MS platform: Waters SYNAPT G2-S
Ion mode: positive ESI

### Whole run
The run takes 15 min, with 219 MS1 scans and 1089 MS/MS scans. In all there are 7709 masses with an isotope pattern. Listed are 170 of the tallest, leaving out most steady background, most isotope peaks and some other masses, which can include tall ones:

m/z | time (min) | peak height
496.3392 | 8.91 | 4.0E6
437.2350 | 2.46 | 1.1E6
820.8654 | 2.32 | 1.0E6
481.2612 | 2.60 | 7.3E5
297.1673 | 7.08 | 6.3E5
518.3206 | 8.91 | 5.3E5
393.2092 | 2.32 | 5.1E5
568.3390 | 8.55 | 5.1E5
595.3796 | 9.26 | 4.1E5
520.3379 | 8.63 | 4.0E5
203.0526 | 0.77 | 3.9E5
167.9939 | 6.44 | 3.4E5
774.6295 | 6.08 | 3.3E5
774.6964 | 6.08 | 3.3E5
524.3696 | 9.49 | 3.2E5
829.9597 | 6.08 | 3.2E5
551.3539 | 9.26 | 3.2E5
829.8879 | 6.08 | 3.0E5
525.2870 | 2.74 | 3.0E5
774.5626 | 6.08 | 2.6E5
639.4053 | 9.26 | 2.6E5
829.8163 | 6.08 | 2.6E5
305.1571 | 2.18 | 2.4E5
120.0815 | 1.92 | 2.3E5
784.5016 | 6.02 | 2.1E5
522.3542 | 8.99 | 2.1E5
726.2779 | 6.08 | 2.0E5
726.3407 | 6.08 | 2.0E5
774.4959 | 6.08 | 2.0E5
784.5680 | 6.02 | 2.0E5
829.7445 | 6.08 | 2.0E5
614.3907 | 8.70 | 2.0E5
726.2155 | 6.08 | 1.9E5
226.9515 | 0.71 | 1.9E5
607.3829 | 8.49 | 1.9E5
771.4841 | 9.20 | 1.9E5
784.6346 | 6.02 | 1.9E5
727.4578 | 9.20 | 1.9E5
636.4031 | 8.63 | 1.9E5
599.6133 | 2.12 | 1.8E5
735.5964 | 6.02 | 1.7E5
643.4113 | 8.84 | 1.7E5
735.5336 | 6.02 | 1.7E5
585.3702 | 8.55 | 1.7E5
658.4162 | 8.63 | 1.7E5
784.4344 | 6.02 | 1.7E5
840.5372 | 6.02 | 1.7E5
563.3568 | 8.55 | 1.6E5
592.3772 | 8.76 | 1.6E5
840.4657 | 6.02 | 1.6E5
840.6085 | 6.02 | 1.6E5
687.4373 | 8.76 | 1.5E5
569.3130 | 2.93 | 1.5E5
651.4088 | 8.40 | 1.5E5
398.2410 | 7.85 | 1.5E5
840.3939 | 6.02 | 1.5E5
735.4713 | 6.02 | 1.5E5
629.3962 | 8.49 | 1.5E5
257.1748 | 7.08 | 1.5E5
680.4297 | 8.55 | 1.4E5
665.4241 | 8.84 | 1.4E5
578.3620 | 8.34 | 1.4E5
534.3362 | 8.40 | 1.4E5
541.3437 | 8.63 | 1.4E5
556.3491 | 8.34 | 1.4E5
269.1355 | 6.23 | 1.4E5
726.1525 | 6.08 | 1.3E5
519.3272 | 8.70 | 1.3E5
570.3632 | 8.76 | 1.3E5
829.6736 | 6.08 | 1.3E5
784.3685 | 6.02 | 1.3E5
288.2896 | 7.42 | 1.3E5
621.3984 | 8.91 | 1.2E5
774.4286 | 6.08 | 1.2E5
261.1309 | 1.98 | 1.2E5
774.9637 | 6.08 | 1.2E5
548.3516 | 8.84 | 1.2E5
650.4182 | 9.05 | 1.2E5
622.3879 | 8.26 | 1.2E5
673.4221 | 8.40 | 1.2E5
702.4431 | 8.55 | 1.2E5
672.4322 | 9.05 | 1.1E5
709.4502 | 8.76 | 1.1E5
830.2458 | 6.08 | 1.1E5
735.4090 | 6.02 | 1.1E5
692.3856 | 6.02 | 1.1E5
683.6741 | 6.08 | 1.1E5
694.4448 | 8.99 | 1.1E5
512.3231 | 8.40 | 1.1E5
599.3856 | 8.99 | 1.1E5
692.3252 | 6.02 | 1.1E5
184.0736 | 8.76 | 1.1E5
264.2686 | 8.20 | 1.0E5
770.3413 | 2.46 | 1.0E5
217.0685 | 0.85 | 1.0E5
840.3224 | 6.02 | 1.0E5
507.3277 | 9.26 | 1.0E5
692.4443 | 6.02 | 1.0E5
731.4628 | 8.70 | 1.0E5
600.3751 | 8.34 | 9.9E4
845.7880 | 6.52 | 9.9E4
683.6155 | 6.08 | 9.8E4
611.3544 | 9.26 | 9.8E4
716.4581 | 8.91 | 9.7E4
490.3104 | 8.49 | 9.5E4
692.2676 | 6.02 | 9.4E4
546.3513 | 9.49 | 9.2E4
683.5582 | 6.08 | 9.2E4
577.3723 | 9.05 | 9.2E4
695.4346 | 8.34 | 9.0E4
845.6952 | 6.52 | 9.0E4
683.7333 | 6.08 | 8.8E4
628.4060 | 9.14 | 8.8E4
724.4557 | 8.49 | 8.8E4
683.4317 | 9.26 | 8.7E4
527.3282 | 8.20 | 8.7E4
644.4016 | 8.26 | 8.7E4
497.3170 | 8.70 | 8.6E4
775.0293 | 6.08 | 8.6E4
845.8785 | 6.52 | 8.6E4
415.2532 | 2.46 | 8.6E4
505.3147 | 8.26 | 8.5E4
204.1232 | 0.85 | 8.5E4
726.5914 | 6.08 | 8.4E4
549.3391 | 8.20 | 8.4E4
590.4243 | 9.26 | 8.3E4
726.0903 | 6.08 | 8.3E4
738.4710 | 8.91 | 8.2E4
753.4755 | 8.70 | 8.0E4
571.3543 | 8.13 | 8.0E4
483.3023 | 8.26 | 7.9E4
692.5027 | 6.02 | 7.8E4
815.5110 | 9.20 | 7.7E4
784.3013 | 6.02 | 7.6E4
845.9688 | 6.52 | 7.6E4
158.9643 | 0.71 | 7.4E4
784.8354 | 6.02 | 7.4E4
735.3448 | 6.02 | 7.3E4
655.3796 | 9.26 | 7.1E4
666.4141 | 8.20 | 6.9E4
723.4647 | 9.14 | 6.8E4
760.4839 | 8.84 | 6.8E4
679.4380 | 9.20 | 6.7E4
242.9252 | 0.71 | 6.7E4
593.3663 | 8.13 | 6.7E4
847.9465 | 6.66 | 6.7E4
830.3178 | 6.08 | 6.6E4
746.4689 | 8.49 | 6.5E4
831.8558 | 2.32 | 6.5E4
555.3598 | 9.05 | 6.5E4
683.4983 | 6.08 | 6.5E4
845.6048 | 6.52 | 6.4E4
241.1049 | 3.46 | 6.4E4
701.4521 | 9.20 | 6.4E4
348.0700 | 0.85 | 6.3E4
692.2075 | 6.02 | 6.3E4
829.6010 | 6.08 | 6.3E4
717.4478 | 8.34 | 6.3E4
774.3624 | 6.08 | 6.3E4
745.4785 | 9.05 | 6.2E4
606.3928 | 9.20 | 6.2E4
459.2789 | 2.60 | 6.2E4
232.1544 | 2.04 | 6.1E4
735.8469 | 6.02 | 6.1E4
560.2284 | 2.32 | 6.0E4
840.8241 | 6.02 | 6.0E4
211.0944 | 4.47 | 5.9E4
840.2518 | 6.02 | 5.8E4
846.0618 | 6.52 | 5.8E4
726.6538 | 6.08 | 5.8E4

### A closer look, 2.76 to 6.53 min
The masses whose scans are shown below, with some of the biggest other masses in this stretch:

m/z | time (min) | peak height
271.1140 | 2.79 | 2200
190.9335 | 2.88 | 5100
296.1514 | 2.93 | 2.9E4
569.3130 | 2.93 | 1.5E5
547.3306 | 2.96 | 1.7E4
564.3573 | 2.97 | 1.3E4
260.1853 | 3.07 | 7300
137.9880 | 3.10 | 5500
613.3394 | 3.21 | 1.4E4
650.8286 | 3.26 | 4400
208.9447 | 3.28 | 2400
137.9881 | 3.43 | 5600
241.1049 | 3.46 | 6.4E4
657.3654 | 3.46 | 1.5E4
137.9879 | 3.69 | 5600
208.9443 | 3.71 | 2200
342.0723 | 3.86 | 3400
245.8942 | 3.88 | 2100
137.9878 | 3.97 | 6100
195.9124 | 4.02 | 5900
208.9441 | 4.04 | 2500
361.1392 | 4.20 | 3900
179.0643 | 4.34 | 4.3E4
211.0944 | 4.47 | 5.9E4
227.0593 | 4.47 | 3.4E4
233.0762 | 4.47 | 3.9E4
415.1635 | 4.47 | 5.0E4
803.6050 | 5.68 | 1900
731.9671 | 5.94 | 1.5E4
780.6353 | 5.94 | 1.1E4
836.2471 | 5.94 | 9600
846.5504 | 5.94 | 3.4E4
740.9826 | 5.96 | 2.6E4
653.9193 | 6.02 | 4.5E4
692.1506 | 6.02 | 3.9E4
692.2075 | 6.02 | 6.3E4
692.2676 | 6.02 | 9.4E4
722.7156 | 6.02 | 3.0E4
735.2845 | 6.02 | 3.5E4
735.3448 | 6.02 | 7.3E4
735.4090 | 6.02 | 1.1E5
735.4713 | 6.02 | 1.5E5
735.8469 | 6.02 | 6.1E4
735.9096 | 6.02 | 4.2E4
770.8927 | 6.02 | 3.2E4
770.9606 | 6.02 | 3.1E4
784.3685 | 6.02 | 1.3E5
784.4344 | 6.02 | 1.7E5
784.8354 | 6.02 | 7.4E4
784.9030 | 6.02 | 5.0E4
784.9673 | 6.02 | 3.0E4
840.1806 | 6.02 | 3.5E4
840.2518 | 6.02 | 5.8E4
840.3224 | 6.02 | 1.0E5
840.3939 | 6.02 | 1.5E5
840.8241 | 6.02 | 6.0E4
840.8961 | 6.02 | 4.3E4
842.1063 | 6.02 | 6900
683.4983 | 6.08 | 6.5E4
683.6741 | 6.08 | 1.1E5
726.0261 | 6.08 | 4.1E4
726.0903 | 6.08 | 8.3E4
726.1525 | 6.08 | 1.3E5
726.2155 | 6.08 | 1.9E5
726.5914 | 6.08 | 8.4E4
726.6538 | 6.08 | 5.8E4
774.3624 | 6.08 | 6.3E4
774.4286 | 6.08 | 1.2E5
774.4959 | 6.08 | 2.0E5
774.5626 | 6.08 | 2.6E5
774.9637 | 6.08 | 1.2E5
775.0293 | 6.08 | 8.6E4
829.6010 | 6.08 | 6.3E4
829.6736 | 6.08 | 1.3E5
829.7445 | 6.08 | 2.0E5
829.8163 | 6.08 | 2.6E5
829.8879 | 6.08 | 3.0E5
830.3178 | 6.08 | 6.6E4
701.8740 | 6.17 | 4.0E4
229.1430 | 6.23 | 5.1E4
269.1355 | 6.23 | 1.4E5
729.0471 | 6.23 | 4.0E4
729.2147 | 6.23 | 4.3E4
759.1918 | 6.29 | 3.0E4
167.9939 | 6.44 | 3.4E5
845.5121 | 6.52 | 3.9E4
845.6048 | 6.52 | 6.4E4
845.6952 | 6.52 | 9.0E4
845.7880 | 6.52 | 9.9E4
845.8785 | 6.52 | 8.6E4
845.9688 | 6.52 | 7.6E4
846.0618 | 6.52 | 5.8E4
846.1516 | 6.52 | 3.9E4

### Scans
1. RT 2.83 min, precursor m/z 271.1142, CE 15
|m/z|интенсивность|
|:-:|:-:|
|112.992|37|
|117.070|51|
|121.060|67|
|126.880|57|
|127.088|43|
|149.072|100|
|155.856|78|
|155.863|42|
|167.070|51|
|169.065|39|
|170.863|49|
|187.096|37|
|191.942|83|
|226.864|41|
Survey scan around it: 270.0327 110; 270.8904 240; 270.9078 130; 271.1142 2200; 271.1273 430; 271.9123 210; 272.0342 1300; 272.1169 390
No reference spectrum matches. Formula: undetermined. The spectrum may be mixed.

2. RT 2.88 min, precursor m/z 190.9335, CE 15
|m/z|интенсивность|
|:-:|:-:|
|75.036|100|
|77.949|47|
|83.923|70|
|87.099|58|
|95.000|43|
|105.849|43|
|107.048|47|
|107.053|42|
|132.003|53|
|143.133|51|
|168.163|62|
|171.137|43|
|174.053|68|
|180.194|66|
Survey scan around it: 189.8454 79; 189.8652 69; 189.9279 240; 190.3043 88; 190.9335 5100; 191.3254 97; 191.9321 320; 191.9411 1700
Reads as inorganic or metal-containing ion. A better scan would help confirm this. Estimated probability 0.78.

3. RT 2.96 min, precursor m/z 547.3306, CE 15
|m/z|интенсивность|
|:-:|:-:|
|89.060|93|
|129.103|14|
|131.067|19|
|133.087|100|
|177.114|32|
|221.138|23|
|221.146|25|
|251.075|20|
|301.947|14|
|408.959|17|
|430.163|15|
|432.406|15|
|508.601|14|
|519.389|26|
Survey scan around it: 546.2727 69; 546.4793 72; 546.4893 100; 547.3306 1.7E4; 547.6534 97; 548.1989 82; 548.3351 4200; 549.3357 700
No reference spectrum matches. Formula: undetermined.

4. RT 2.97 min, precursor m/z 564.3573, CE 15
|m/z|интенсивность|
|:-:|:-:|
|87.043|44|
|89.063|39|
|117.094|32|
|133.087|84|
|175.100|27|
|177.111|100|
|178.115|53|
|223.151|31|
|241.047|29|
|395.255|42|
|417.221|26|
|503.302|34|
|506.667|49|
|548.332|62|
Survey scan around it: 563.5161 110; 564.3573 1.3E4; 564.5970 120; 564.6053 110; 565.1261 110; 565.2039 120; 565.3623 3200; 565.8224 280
Ion formula probably C24H54NO13+.

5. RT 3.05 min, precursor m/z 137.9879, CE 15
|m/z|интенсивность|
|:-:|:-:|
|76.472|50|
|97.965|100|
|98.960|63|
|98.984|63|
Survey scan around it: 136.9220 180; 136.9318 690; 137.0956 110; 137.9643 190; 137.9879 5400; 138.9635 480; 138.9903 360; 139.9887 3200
Reads as inorganic or metal-containing ion. A better scan would help confirm this. Estimated probability 0.78.

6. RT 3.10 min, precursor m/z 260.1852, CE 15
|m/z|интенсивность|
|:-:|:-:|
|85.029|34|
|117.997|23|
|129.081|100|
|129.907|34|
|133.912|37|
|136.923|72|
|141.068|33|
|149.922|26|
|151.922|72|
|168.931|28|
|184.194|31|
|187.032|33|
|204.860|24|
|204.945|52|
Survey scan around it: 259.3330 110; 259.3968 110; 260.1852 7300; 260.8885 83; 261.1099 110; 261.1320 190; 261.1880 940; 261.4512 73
Ion formula probably C13H26NO4+. Much of the strong signal is not assigned to this ion.

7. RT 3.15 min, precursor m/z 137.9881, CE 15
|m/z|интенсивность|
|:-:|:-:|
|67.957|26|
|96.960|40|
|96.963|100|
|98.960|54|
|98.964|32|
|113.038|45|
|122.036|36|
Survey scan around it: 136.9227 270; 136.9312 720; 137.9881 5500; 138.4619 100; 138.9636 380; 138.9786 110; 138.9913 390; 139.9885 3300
Reads as inorganic or metal-containing ion. A better scan would help confirm this. Estimated probability 0.76.

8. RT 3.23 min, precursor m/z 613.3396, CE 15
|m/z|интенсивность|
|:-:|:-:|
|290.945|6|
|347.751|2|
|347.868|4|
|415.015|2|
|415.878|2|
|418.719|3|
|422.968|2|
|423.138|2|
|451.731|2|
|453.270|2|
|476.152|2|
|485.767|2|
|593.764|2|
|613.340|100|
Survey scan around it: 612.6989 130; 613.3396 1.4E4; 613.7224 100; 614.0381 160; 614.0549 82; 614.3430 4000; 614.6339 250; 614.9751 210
Ion formula probably C26H54NaO14+. This ion alone may not settle the call.

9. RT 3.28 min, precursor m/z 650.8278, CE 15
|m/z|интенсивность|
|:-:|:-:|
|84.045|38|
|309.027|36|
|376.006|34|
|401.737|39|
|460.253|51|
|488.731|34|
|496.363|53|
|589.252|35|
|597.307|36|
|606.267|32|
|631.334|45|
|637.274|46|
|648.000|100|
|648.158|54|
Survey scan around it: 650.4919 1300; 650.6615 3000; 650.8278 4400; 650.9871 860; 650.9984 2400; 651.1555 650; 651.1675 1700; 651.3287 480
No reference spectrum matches. Formula: undetermined. The spectrum may be mixed.

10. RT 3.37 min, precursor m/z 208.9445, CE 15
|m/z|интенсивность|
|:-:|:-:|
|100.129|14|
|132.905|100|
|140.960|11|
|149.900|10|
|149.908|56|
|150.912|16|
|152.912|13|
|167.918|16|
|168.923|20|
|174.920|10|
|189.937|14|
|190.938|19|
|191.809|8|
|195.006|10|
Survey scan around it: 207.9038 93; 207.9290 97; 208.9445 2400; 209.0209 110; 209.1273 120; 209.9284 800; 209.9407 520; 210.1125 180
Reads as inorganic or metal-containing ion. A better scan would help confirm this. Estimated probability 0.78.

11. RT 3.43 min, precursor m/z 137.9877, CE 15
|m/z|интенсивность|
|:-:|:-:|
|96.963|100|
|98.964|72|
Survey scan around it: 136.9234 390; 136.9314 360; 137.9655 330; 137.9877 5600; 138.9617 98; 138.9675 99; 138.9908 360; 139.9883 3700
Reads as inorganic or metal-containing ion. A better scan would help confirm this. Estimated probability 0.78.

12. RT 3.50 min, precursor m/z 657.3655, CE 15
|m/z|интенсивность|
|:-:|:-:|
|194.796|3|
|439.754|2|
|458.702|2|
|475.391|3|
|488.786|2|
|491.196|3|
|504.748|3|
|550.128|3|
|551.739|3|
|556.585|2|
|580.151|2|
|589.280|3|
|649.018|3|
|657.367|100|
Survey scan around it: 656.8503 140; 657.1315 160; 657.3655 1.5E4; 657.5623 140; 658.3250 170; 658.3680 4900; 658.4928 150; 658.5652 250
Ion formula probably C28H58NaO15+. This ion alone may not settle the call.

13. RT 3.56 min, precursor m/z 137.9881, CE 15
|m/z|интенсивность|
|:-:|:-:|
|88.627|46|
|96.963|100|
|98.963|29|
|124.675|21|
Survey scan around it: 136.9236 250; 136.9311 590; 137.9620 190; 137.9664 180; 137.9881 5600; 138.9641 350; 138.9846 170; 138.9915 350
Reads as inorganic or metal-containing ion. A better scan would help confirm this. Estimated probability 0.75.

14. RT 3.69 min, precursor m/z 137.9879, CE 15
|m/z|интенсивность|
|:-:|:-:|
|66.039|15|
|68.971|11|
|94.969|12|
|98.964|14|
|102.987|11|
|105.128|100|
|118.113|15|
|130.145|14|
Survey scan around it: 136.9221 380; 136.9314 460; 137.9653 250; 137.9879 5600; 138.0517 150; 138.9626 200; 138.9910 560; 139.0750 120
Reads as inorganic or metal-containing ion. A better scan would help confirm this. Estimated probability 0.78.

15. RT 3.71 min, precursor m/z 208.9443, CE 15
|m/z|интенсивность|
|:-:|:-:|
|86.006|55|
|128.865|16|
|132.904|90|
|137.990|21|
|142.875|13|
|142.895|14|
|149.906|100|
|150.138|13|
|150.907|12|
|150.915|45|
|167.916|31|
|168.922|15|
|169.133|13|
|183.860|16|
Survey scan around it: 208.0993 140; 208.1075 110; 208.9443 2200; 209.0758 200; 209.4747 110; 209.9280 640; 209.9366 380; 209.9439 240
Reads as inorganic or metal-containing ion. A better scan would help confirm this. Estimated probability 0.78.

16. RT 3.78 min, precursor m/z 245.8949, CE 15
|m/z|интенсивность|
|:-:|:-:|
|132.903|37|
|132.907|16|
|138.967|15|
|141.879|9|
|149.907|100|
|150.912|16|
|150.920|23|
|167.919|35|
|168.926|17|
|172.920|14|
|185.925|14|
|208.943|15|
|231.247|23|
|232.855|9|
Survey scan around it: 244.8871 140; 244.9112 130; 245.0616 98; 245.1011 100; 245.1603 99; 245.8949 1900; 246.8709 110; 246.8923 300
Reads as inorganic or metal-containing ion. Estimated probability 0.80.

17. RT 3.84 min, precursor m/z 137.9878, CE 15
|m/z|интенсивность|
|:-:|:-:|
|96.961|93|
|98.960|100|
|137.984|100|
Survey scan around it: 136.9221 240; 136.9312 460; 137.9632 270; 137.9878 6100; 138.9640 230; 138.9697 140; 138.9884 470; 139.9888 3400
Reads as inorganic or metal-containing ion. A better scan would help confirm this. Estimated probability 0.78.

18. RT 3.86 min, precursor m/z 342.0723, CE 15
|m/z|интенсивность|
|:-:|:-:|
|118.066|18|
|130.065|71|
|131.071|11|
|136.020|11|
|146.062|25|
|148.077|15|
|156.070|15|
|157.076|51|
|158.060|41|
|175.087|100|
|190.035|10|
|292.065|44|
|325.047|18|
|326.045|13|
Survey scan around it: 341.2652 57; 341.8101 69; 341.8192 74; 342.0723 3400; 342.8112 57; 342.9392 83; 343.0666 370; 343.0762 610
C17H16N3OS2+; most likely C17H15N3OS2 as [M+H]+. No structure assigned. Estimated probability 0.89. Class: Benzothiazoles.
Annotated peaks:
  118.066 = C8H8N+
  130.065 = C9H8N+
  146.062 = C9H8NO+
  148.077 = C9H10NO+
  156.070 = C10H8N2+•
  157.076 = C10H9N2+
  158.060 = C10H8NO+
  175.087 = C10H11N2O+
  325.047 = C17H13N2OS2+
  326.045 = C16H12N3OS2+

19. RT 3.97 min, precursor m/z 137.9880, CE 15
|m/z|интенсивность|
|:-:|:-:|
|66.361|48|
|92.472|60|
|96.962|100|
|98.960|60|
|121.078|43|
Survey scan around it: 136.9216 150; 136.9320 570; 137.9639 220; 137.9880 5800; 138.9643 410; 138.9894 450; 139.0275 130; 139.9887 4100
Reads as inorganic or metal-containing ion. Estimated probability 0.80.

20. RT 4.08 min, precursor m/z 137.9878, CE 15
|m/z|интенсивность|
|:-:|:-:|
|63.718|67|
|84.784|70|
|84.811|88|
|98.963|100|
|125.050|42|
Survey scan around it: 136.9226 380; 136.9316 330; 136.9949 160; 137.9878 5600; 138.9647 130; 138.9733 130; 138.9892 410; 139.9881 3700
Reads as inorganic or metal-containing ion. A better scan would help confirm this. Estimated probability 0.78.

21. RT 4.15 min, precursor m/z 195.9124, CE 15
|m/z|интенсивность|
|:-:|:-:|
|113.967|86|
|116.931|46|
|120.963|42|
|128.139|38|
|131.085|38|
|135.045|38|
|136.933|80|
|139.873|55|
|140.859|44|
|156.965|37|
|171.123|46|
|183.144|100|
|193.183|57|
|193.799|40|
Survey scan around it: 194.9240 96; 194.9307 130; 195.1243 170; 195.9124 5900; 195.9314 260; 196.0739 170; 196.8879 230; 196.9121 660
Reads as inorganic or metal-containing ion. A better scan would help confirm this. Estimated probability 0.75.

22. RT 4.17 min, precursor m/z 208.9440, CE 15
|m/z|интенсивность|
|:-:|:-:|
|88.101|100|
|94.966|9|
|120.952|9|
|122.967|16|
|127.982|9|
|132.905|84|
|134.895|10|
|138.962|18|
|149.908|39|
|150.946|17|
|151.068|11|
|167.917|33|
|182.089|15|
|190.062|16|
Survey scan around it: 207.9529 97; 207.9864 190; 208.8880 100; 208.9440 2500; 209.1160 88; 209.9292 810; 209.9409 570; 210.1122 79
Reads as inorganic or metal-containing ion. A better scan would help confirm this. Estimated probability 0.78.

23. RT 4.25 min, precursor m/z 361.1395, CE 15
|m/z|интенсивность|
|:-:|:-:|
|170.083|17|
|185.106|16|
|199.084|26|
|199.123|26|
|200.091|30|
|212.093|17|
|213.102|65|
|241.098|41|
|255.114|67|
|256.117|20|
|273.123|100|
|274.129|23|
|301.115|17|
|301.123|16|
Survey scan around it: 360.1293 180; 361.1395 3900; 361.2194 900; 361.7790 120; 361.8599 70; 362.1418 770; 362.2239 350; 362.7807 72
Ion formula probably C18H21N2O6+. Estimated probability 0.69.
Annotated peaks:
  170.083 = C8H12NO3+
  199.084 = C9H13NO4+•
  199.123 = C13H15N2+
  212.093 = C10H14NO4+
  213.102 = C13H13N2O+
  241.098 = C14H13N2O2+
  255.114 = C15H15N2O2+
  273.123 = C15H17N2O3+

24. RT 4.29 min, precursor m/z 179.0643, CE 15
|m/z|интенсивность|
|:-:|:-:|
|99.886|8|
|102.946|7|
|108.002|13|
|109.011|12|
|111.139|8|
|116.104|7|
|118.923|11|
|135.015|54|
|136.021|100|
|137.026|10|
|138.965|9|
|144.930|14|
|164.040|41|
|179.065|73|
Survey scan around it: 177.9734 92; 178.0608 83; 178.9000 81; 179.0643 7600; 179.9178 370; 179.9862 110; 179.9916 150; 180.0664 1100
C9H11N2S+; most likely C9H10N2S as [M+H]+. No structure assigned. A better scan would help confirm this. Estimated probability 0.79.
Possible structures (probability):
  N,N-dimethyl-1,3-benzothiazol-2-amine, CN(C)c1nc2ccccc2s1 as [M+H]+ (17%)
  N,N-dimethyl-1,3-benzothiazol-1-ium-1-amine, CN(C)[s+]1cnc2ccccc21 as [M]+ (5%)
  not listed (78%)
Annotated peaks:
  108.002 = C6H4S+•
  109.011 = C6H5S+
  135.015 = C7H5NS+•
  136.021 = C7H6NS+
  179.065 = C9H11N2S+ precursor

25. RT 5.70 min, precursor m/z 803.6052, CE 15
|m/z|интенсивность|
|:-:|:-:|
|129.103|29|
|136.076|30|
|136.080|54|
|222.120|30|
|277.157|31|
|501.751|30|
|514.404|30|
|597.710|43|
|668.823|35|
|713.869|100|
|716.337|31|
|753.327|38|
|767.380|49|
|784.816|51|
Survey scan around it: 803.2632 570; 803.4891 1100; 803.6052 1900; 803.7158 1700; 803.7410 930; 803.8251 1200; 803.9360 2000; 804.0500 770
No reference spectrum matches. Formula: undetermined. The spectrum may be mixed.

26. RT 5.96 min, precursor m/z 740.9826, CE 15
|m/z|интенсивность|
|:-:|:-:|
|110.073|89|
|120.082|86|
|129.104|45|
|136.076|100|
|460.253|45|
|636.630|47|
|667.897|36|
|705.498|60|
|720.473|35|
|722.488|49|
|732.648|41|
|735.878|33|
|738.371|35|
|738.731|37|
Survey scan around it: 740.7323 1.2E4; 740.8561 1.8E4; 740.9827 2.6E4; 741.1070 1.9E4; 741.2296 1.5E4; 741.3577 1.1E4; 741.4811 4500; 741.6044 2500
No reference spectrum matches. Formula: undetermined. The spectrum may be mixed.

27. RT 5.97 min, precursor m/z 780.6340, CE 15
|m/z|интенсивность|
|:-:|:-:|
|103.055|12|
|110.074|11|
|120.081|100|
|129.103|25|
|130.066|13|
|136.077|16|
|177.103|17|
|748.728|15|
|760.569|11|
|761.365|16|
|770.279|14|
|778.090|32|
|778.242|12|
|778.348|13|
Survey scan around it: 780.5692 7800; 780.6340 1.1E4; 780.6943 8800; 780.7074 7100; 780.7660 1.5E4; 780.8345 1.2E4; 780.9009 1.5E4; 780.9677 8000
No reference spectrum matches. Formula: undetermined. The spectrum may be mixed.

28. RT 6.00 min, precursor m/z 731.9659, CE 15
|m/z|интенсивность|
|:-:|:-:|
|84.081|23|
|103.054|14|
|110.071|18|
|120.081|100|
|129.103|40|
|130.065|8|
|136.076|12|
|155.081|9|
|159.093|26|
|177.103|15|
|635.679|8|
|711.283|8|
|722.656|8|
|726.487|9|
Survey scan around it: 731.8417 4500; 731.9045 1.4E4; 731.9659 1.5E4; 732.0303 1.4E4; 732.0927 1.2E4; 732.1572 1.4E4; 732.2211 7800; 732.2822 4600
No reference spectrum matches. Formula: undetermined. The spectrum may be mixed.

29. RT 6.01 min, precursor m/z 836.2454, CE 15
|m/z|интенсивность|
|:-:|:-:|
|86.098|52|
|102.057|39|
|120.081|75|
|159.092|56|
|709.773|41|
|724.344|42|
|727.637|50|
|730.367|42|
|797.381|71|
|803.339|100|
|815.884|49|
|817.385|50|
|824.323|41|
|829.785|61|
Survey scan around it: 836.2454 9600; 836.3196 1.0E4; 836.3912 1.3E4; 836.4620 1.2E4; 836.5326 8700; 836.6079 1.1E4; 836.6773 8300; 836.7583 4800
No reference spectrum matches. Formula: undetermined. The spectrum may be mixed.

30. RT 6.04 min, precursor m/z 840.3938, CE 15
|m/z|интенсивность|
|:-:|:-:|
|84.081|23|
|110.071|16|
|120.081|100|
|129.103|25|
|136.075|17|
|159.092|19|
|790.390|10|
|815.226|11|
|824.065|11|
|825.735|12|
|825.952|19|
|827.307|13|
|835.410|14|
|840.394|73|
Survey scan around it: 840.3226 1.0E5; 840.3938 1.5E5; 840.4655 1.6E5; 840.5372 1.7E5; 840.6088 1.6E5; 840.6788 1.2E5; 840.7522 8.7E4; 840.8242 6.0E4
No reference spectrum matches. Formula: undetermined. The spectrum may be mixed.

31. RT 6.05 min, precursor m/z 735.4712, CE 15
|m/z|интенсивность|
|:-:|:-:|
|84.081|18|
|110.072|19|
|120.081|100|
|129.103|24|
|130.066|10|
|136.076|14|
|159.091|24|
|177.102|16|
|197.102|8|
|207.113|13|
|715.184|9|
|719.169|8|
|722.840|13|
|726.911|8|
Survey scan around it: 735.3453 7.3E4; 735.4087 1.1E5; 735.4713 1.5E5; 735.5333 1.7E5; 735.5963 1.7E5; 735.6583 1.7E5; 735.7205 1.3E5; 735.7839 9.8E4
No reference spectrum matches. Formula: undetermined. The spectrum may be mixed.

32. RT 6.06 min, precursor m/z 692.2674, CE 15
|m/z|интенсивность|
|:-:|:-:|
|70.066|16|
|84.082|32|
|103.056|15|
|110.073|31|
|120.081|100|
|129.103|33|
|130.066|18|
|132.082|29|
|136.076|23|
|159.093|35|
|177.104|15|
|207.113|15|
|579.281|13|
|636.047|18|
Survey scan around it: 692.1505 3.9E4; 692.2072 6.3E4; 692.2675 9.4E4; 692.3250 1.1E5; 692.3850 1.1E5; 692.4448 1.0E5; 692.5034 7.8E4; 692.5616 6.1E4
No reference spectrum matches. Formula: undetermined. The spectrum may be mixed.

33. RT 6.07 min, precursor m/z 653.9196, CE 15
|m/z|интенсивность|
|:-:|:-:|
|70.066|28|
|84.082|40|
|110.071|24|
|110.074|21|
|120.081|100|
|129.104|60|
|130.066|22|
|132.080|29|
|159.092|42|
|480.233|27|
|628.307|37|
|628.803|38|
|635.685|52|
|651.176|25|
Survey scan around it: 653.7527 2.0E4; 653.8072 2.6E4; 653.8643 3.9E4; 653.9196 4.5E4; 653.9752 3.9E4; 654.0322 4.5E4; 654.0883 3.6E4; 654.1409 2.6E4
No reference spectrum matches. Formula: undetermined. The spectrum may be mixed.

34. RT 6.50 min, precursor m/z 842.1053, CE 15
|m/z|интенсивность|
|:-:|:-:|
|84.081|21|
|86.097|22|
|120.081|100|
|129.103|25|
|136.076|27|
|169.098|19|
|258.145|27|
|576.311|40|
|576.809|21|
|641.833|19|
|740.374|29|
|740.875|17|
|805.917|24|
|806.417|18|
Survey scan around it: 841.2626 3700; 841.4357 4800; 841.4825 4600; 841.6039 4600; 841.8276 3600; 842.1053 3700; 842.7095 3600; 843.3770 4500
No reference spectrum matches. Formula: undetermined. The spectrum may be mixed.

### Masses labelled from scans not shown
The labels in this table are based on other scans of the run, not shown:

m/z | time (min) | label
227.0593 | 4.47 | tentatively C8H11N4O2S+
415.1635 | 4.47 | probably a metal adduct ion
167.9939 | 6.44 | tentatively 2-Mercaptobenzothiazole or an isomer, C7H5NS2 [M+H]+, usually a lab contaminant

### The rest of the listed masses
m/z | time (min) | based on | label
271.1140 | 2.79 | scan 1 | unassigned
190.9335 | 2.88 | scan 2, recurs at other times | probably an inorganic or metal-containing ion (perhaps background, or a peak's tail)
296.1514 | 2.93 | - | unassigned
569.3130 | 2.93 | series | probably an ethoxylated polymer, in a series with steps of C2H4O
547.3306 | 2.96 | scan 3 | unassigned
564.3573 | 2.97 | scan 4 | tentatively C24H54NO13+
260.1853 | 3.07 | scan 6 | tentatively C13H26NO4+ (the spectrum may be mixed)
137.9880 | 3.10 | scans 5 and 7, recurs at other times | probably an inorganic or metal-containing ion (perhaps background, or a peak's tail)
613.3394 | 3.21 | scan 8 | tentatively C26H54NaO14+, in a PEG-type series, so probably a contaminant
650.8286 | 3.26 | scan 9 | unassigned
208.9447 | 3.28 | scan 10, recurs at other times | probably an inorganic or metal-containing ion (perhaps background, or a peak's tail)
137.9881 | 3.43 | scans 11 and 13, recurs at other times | probably an inorganic or metal-containing ion (perhaps background, or a peak's tail)
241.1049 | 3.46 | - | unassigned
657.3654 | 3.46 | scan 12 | tentatively C28H58NaO15+, in a PEG-type series, so probably a contaminant
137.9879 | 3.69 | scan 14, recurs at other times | probably an inorganic or metal-containing ion (perhaps background, or a peak's tail)
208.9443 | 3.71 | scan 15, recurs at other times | probably an inorganic or metal-containing ion (perhaps background, or a peak's tail)
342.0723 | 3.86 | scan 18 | probably C17H15N3OS2 [M+H]+
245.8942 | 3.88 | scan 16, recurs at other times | probably an inorganic or metal-containing ion (perhaps background, or a peak's tail)
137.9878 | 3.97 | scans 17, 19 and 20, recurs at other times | probably an inorganic or metal-containing ion (perhaps background, or a peak's tail)
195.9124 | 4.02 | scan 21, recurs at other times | probably an inorganic or metal-containing ion (perhaps background, or a peak's tail)
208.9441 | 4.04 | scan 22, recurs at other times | probably an inorganic or metal-containing ion (perhaps background, or a peak's tail)
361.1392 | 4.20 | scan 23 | tentatively C18H21N2O6+
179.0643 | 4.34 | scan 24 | probably C9H10N2S [M+H]+
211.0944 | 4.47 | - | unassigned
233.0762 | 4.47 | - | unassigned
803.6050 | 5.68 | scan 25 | unassigned
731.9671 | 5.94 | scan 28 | unassigned
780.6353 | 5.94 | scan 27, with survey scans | probably an isotope peak of 780.2988
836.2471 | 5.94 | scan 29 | unassigned
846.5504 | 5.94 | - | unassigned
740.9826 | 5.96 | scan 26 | unassigned
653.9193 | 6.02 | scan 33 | unassigned
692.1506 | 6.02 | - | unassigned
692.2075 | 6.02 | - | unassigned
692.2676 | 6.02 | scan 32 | unassigned
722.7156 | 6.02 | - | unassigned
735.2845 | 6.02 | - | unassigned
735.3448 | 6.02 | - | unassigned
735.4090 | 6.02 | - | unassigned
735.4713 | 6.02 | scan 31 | unassigned
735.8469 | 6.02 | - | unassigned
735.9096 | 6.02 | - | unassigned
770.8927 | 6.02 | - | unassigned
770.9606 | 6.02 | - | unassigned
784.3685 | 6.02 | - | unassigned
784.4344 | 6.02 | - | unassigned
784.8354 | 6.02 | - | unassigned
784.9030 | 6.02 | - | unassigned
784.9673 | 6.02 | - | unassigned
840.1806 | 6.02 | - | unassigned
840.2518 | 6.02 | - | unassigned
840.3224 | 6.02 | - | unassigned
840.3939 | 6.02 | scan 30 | unassigned
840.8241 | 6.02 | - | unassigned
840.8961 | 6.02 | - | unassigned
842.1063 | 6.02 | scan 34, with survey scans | probably an isotope peak of 840.1124
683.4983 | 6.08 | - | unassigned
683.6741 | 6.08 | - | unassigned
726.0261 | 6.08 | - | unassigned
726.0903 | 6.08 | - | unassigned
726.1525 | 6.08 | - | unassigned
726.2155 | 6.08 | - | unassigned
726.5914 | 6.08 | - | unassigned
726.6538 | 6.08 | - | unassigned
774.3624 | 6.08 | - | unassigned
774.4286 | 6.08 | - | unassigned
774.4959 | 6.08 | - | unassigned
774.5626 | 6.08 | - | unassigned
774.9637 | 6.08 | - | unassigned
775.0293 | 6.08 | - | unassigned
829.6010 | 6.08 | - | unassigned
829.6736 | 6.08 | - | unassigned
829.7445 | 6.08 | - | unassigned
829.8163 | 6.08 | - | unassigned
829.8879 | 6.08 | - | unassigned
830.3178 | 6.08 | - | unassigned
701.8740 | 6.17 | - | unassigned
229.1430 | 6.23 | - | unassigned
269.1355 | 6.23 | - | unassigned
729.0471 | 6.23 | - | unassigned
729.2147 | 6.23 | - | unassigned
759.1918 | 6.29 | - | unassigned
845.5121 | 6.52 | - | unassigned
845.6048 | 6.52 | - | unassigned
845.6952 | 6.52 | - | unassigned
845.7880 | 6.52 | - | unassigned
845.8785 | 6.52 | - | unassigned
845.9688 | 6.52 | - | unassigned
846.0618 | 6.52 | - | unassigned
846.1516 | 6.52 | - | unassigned